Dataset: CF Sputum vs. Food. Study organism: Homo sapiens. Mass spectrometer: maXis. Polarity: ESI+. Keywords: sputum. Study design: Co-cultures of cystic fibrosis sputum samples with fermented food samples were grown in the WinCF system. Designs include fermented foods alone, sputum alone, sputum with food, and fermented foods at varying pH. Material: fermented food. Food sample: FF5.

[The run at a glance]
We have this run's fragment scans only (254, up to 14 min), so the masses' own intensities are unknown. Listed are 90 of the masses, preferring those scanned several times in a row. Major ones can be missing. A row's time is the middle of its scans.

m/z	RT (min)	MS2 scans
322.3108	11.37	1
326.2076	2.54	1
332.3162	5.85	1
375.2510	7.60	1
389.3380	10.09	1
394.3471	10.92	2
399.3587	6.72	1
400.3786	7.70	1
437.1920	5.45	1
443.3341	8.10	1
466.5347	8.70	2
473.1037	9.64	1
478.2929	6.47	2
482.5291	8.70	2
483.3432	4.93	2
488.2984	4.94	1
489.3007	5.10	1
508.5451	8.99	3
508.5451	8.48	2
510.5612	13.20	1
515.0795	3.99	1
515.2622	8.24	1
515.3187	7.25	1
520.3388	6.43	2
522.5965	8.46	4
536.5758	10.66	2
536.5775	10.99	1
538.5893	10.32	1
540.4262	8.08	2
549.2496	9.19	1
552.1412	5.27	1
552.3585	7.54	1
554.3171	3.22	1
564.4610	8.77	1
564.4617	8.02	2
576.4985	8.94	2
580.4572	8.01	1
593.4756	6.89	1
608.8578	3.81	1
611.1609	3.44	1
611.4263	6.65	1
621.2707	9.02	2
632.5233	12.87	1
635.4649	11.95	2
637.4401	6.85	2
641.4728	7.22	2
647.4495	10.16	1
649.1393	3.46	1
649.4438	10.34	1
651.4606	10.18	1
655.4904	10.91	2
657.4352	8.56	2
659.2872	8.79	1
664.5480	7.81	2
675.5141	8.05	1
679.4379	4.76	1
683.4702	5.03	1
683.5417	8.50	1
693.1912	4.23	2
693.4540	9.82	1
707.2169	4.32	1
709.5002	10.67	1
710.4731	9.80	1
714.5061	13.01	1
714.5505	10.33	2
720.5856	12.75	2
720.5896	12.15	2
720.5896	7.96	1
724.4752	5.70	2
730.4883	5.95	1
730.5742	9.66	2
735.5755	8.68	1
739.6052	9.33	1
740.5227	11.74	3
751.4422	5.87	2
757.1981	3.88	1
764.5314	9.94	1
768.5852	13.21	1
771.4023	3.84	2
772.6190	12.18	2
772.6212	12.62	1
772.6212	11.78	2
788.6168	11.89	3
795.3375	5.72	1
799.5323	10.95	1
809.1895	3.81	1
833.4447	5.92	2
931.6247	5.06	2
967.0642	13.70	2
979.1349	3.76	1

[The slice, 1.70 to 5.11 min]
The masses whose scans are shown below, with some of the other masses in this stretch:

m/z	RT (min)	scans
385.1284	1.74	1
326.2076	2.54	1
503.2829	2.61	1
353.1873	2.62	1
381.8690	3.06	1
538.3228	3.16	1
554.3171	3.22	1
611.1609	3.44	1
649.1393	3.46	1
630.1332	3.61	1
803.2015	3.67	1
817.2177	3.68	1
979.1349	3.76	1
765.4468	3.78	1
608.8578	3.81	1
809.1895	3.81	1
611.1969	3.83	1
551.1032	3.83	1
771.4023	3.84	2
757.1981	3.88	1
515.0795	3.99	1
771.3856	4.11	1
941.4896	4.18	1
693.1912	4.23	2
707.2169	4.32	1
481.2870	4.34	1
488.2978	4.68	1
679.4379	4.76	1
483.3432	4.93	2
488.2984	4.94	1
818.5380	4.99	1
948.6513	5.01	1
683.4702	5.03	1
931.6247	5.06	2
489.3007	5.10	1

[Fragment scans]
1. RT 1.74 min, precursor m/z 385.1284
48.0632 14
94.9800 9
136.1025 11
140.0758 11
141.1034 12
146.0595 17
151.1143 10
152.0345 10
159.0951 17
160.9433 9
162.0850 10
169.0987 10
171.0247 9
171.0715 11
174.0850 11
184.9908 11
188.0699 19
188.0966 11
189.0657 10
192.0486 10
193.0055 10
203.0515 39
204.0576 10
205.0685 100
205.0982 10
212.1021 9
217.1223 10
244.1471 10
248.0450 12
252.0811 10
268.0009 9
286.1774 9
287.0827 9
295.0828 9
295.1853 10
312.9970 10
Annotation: No formula scored well. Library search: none.

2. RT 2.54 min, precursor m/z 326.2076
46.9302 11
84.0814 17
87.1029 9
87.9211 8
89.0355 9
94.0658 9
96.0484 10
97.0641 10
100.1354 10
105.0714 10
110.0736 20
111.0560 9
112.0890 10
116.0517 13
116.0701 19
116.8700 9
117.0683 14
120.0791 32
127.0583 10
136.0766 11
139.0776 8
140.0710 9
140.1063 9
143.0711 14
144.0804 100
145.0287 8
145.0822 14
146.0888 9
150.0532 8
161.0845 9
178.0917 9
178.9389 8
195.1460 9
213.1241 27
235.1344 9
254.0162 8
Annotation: Small ions: 144.0804 C10H10N+, 143.0711 C7H11O3+, 140.0710 C7H10NO2+, 136.0766 C8H10NO+, 116.0701 C5H10NO2+, 111.0560 C5H7N2O+, 94.0658 C6H8N+, 84.0814 C5H10N+. Ranked ion formulas (unconfirmed): C16H28N3O4+, score 0.36. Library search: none.

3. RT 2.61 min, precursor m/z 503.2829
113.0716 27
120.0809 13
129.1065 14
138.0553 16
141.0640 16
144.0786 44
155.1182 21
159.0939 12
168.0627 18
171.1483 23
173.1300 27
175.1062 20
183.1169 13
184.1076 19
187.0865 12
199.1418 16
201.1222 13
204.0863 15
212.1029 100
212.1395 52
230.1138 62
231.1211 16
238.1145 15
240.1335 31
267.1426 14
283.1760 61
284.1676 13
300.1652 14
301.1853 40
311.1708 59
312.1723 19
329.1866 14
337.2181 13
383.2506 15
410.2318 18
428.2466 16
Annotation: Best ion formula, uncertain: C21H39N6O8+. This spectrum alone may not be enough to confirm it.
Assigned peaks:
  113.0716 C5H9N2O+
  120.0809 C8H10N+
  138.0553 C7H8NO2+
  155.1182 C8H15N2O+
  168.0627 C3H10N3O5+
  183.1169 C14H15+
  184.1076 C8H14N3O2+
  187.0865 C11H11N2O+
  204.0863 C8H14NO5+
  212.1029 C9H14N3O3+
  212.1395 C10H18N3O2+
  230.1138 C9H16N3O4+
  231.1211 C7H15N6O3+
  238.1145 C6H16N5O5+
  267.1426 C7H19N6O5+
  300.1652 C11H26NO8+
  329.1866 C19H25N2O3+
  383.2506 C15H35N4O7+

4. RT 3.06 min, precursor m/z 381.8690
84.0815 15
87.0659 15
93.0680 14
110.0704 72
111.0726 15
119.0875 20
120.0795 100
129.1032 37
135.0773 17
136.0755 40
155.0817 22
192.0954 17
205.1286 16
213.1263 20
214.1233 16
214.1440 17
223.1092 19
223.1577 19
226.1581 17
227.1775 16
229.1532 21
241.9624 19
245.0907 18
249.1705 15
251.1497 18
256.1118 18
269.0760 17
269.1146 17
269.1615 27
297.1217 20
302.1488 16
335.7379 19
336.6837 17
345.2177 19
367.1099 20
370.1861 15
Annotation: Small ions: 155.0817 C7H11N2O2+, 129.1032 C6H13N2O+, 84.0815 C5H10N+. No formula scored well. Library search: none.

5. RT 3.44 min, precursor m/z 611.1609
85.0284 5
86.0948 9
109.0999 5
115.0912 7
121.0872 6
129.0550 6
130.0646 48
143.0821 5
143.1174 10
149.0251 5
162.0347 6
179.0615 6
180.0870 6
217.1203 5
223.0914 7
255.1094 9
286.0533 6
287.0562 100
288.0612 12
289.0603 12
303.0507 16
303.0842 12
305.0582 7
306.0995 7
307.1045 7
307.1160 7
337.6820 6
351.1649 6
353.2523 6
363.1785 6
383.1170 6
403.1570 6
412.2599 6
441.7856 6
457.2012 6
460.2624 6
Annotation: Composition C27H31O16+; not identified further.
Assigned peaks:
  85.0284 C4H5O2+
  129.0550 C6H9O3+
  287.0562 C15H11O6+
  303.0507 C15H11O7+

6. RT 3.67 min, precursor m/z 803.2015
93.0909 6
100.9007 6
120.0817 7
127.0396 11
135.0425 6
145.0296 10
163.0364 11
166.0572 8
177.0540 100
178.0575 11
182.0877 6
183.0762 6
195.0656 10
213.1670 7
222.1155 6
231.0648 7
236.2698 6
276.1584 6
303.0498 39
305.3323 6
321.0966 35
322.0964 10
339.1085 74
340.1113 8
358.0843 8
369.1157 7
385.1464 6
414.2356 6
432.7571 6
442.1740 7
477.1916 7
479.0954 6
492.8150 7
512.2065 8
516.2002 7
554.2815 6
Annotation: Ion C37H39O20+, likely [M+H]+ of C37H38O20; structure open. Likely class: Flavonoids.
Assigned peaks:
  127.0396 C6H7O3+
  145.0296 C9H5O2+
  177.0540 C10H9O3+
  195.0656 C10H11O4+
  231.0648 C13H11O4+
  303.0498 C15H11O7+
  321.0966 C16H17O7+
  339.1085 C16H19O8+
  477.1916 C28H29O7+
Structure candidates for C37H38O20 [M+H]+, most likely first:
  COc1cc(C=CC(=O)OCC2OC(OC3C(Oc4c(-c5ccc(O)c(O)c5)oc5cc(O)cc(O)c5c4=O)OC(CO)C(O)C3O)C(O)C(O)C2O)ccc1O 0.15
  COc1cc(C=CC(=O)OCC2OC(Oc3c(-c4ccc(O)c(O)c4)oc4cc(O)cc(O)c4c3=O)C(OC3OC(CO)C(O)C(O)C3O)C(O)C2O)ccc1O 0.14
  other 0.71

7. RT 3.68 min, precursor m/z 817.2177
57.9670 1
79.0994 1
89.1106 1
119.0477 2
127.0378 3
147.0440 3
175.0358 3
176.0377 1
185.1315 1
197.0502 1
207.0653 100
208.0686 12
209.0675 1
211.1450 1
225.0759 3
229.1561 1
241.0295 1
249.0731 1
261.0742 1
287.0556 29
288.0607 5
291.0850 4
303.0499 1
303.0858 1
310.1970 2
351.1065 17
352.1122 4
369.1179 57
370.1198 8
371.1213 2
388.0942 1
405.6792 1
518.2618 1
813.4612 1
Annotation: Ion C38H41O20+, likely [M+H]+ of C38H40O20; structure open. Likely class: Flavonoids.
Assigned peaks:
  207.0653 C11H11O4+
  287.0556 C15H11O6+
  351.1065 C17H19O8+
  369.1179 C17H21O9+
Structure candidates for C38H40O20 [M+H]+, most likely first:
  COc1cc(C=CC(=O)OC2C(OC3C(Oc4c(-c5ccc(O)cc5)oc5cc(O)cc(O)c5c4=O)OC(CO)C(O)C3O)OC(CO)C(O)C2O)cc(OC)c1O 0.24
  COc1cc(C=CC(=O)OCC2OC(Oc3c(-c4ccc(O)cc4)oc4cc(OC5OC(CO)C(O)C(O)C5O)cc(O)c4c3=O)C(O)C(O)C2O)cc(OC)c1O 0.11
  COc1cc(C=CC(=O)OC2C(Oc3c(-c4ccc(OC5OC(CO)C(O)C(O)C5O)cc4)oc4cc(O)cc(O)c4c3=O)OC(CO)C(O)C2O)cc(OC)c1O 0.06
  COc1cc(C=CC(=O)OC2C(OC3C(CO)OC(Oc4c(-c5ccc(O)cc5)oc5cc(O)cc(O)c5c4=O)C(O)C3O)OC(CO)C(O)C2O)cc(OC)c1O 0.05
  other 0.54

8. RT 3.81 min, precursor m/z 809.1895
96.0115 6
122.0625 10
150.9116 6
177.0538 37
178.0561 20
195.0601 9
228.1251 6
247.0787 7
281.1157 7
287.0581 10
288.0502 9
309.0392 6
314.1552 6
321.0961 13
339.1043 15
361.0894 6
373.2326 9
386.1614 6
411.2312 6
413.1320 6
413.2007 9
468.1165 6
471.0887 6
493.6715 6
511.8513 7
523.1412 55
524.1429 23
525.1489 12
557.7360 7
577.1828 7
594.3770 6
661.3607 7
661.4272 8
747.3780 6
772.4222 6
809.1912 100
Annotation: Ion C37H38NaO19+, likely [M+Na]+ of C37H38O19; structure open.

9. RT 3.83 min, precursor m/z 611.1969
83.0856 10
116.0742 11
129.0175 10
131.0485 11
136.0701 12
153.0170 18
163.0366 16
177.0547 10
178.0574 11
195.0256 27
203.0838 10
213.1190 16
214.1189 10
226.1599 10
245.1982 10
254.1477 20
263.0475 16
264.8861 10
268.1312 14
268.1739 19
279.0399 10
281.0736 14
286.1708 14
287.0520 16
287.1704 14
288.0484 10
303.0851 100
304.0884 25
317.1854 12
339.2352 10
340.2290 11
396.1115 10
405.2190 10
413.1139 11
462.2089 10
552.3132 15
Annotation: Best ion formula, uncertain: C28H35O15+. A better scan would help confirm this.

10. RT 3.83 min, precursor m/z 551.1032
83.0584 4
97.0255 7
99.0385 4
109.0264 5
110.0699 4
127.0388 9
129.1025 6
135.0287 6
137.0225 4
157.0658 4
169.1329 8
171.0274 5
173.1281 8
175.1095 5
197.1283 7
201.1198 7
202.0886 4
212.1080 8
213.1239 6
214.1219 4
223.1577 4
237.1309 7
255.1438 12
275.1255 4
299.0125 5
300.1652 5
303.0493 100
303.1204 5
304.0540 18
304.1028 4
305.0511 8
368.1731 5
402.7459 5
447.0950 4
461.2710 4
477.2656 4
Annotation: Ion C24H23O15+, likely [M+H]+ of C24H22O15; structure open. Likely class: Flavonoids.
Assigned peaks:
  127.0388 C6H7O3+
  135.0287 C4H7O5+
  157.0658 C11H9O+
  303.0493 C15H11O7+
  305.0511 C11H13O10+
  447.0950 C21H19O11+

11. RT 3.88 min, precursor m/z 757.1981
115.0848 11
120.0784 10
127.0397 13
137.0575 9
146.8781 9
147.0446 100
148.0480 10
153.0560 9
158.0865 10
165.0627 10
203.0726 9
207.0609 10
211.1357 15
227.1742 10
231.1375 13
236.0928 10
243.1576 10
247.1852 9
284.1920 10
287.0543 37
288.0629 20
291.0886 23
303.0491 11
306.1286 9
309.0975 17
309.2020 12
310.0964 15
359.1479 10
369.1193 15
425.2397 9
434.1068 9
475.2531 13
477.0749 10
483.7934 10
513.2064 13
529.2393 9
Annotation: Ion C36H37O18+, likely [M+H]+ of C36H36O18; structure open.
Assigned peaks:
  127.0397 C6H7O3+
  147.0446 C9H7O2+
  231.1375 C15H19O2+
  287.0543 C15H11O6+
  288.0629 C15H12O6+•
  303.0491 C15H11O7+
  309.0975 C15H17O7+
  359.1479 C20H23O6+
  369.1193 C17H21O9+
  477.0749 C14H21O18+

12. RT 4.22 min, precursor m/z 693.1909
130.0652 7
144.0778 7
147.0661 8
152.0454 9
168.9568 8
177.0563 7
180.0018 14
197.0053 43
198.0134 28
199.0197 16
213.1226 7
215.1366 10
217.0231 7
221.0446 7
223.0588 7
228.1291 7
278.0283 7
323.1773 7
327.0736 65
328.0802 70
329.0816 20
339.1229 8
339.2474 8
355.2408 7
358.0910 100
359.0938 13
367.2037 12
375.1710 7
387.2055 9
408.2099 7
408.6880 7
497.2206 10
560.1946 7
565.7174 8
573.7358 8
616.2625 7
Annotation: Small ions: 152.0454 C6H6N3O2+, 130.0652 C9H8N+. No formula scored well. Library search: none.

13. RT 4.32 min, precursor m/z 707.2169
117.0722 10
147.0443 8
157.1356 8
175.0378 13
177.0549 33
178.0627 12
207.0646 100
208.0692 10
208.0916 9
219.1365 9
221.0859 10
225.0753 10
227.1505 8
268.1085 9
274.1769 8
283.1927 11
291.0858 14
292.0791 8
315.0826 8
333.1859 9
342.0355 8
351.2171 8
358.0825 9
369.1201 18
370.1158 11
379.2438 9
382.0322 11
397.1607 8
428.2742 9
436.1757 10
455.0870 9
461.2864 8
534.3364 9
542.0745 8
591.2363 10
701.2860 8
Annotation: Best ion formula, uncertain: C33H39O17+.
Assigned peaks:
  147.0443 C9H7O2+
  177.0549 C10H9O3+
  178.0627 C10H10O3+•
  207.0646 C11H11O4+
  225.0753 C11H13O5+
  291.0858 C15H15O6+
  333.1859 C23H25O2+
  351.2171 C20H31O5+
  369.1201 C17H21O9+
  382.0322 C19H10O9+•

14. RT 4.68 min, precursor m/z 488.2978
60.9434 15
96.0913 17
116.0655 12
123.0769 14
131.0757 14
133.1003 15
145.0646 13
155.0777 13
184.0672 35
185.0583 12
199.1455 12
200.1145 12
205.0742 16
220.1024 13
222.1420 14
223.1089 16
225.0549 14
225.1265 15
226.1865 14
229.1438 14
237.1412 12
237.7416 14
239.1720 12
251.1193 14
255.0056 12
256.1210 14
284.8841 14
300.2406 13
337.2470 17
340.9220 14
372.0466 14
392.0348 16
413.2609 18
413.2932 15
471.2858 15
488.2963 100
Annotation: Best ion formula, uncertain: C26H43NNaO6+.

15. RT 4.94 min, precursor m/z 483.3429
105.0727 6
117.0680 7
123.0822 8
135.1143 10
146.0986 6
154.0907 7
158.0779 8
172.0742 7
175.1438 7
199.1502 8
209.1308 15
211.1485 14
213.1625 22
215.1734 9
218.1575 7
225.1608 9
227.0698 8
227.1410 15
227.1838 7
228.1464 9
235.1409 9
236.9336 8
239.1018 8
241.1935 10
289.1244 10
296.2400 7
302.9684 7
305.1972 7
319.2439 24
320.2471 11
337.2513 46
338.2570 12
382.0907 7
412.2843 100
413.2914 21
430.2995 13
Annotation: [M+NH4]+ of C26H43NO6; probably glycocholic acid, CC(CCC(=O)NCC(=O)O)C1CCC2C3C(O)CC4CC(O)CCC4(C)C3CC(O)C12C or a near isomer. Likely class: Steroids and steroid derivatives.
Assigned peaks:
  175.1438 C8H19N2O2+
  211.1485 C16H19+
  225.1608 C12H21N2O2+
  227.0698 C14H11O3+
  305.1972 C15H29O6+
  319.2439 C24H31+
  412.2843 C26H38NO3+
  413.2914 C23H41O6+ loss of C3H6N2
Structure candidates for C26H43NO6 [M+NH4]+, most likely first:
  glycocholic acid, CC(CCC(=O)NCC(=O)O)C1CCC2C3C(O)CC4CC(O)CCC4(C)C3CC(O)C12C 0.24
  CC(CCC(=O)NCC(=O)O)C1CCC2C3CC(O)C4C(O)CCCC4(C)C3CC(O)C12C 0.12
  CC(CCC(=O)NCC(=O)O)C1CCC2C3CC(O)C4CC(O)CCC4(C)C3CC(O)C12C 0.12
  CC(CCC(=O)NCOC=O)C1CCC2C3C(O)CC4CC(O)CCC4(C)C3CC(O)C12C 0.06
  CC(CCC(=O)O)C1CCC2C3C(O)CC4CC(OC(=O)CN)CCC4(C)C3CC(O)C12C 0.06
  other 0.40

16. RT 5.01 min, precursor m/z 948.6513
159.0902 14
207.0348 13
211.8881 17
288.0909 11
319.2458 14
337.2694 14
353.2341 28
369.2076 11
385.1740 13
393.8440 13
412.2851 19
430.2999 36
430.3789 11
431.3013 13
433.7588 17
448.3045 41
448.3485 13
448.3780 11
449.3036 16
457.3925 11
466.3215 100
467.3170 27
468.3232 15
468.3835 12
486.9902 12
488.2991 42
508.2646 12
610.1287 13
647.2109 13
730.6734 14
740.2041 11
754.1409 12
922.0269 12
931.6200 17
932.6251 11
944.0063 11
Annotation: Composition C52H90N3O12+; not identified further. Another ion of the same compound would help confirm this.
Assigned peaks:
  288.0909 C18H12N2O2+•
  337.2694 C16H37N2O5+
  353.2341 C20H33O5+
  369.2076 C23H29O4+
  385.1740 C18H27NO8+•
  412.2851 C26H38NO3+
  430.2999 C29H38N2O+•
  430.3789 C27H48N3O+
  448.3780 C28H50NO3+
  457.3925 C30H51NO2+•
  466.3215 C32H40N3+
  467.3170 C30H43O4+
  468.3835 C31H50NO2+
  932.6251 C51H86N3O12+ loss of CH4

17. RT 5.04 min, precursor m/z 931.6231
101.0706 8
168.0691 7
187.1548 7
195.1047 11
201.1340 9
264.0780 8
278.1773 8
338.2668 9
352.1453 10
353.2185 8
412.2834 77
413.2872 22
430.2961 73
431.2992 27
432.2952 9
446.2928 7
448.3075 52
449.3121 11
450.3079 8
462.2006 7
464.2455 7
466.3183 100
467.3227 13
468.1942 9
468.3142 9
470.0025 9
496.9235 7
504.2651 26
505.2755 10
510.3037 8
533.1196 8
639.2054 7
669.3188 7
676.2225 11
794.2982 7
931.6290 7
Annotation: Composition C52H87N2O12+; not identified further.
Assigned peaks:
  101.0706 C4H9N2O+
  195.1047 C14H13N+•
  353.2185 C16H33O8+
  430.2961 C26H40NO4+
  432.2952 C22H42NO7+
  448.3075 C26H42NO5+
  450.3079 C22H44NO8+
  464.2455 C28H34NO5+
  466.3183 C26H44NO6+
  931.6290 precursor

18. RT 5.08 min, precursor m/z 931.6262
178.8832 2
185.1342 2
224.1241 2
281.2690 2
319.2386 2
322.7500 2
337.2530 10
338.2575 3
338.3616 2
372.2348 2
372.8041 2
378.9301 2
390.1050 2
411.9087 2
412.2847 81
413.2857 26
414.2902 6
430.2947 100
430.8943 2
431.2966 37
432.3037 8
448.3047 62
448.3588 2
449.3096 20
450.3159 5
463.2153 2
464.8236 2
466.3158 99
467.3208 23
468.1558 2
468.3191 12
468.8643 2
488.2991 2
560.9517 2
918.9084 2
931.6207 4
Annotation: Composition C52H87N2O12+; not identified further. Likely class: Steroids and steroid derivatives.
Assigned peaks:
  337.2530 C24H33O+
  412.2847 C26H38NO3+
  430.2947 C26H40NO4+
  448.3047 C26H42NO5+
  466.3158 C26H44NO6+
  931.6207 precursor

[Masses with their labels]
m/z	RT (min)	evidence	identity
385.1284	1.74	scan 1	unknown
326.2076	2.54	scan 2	unknown
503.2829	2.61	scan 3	tentatively C21H39N6O8+
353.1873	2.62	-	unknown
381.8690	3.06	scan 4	unknown
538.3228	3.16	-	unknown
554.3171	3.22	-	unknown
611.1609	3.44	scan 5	C27H31O16+
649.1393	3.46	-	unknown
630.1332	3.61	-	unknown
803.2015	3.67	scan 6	probably C37H38O20 [M+H]+
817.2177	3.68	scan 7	probably C38H40O20 [M+H]+
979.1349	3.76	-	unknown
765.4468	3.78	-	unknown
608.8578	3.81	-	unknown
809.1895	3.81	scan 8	probably C37H38O19 [M+Na]+
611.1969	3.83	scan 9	tentatively C28H35O15+
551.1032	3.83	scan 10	probably C24H22O15 [M+H]+
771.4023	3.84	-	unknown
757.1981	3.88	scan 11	probably C36H36O18 [M+H]+
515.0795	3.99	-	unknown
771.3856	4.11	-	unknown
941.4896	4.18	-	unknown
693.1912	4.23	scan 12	unknown
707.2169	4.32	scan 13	tentatively C33H39O17+
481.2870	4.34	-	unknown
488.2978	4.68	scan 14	tentatively C26H43NNaO6+
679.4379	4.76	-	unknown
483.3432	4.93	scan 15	likely glycocholic acid or an isomer, C26H43NO6 [M+NH4]+
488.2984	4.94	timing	probably [M+Na]+ of the molecule that gives 483.3432 (likely glycocholic acid or an isomer)
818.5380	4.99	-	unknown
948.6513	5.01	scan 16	probably C52H90N3O12+
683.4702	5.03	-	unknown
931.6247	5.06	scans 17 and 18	C52H87N2O12+
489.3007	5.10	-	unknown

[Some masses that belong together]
- At 4.93 min, 2 masses probably come from one molecule, likely glycocholic acid or an isomer (C26H43NO6): 483.3432 [M+NH4]+ and 488.2984 [M+Na]+.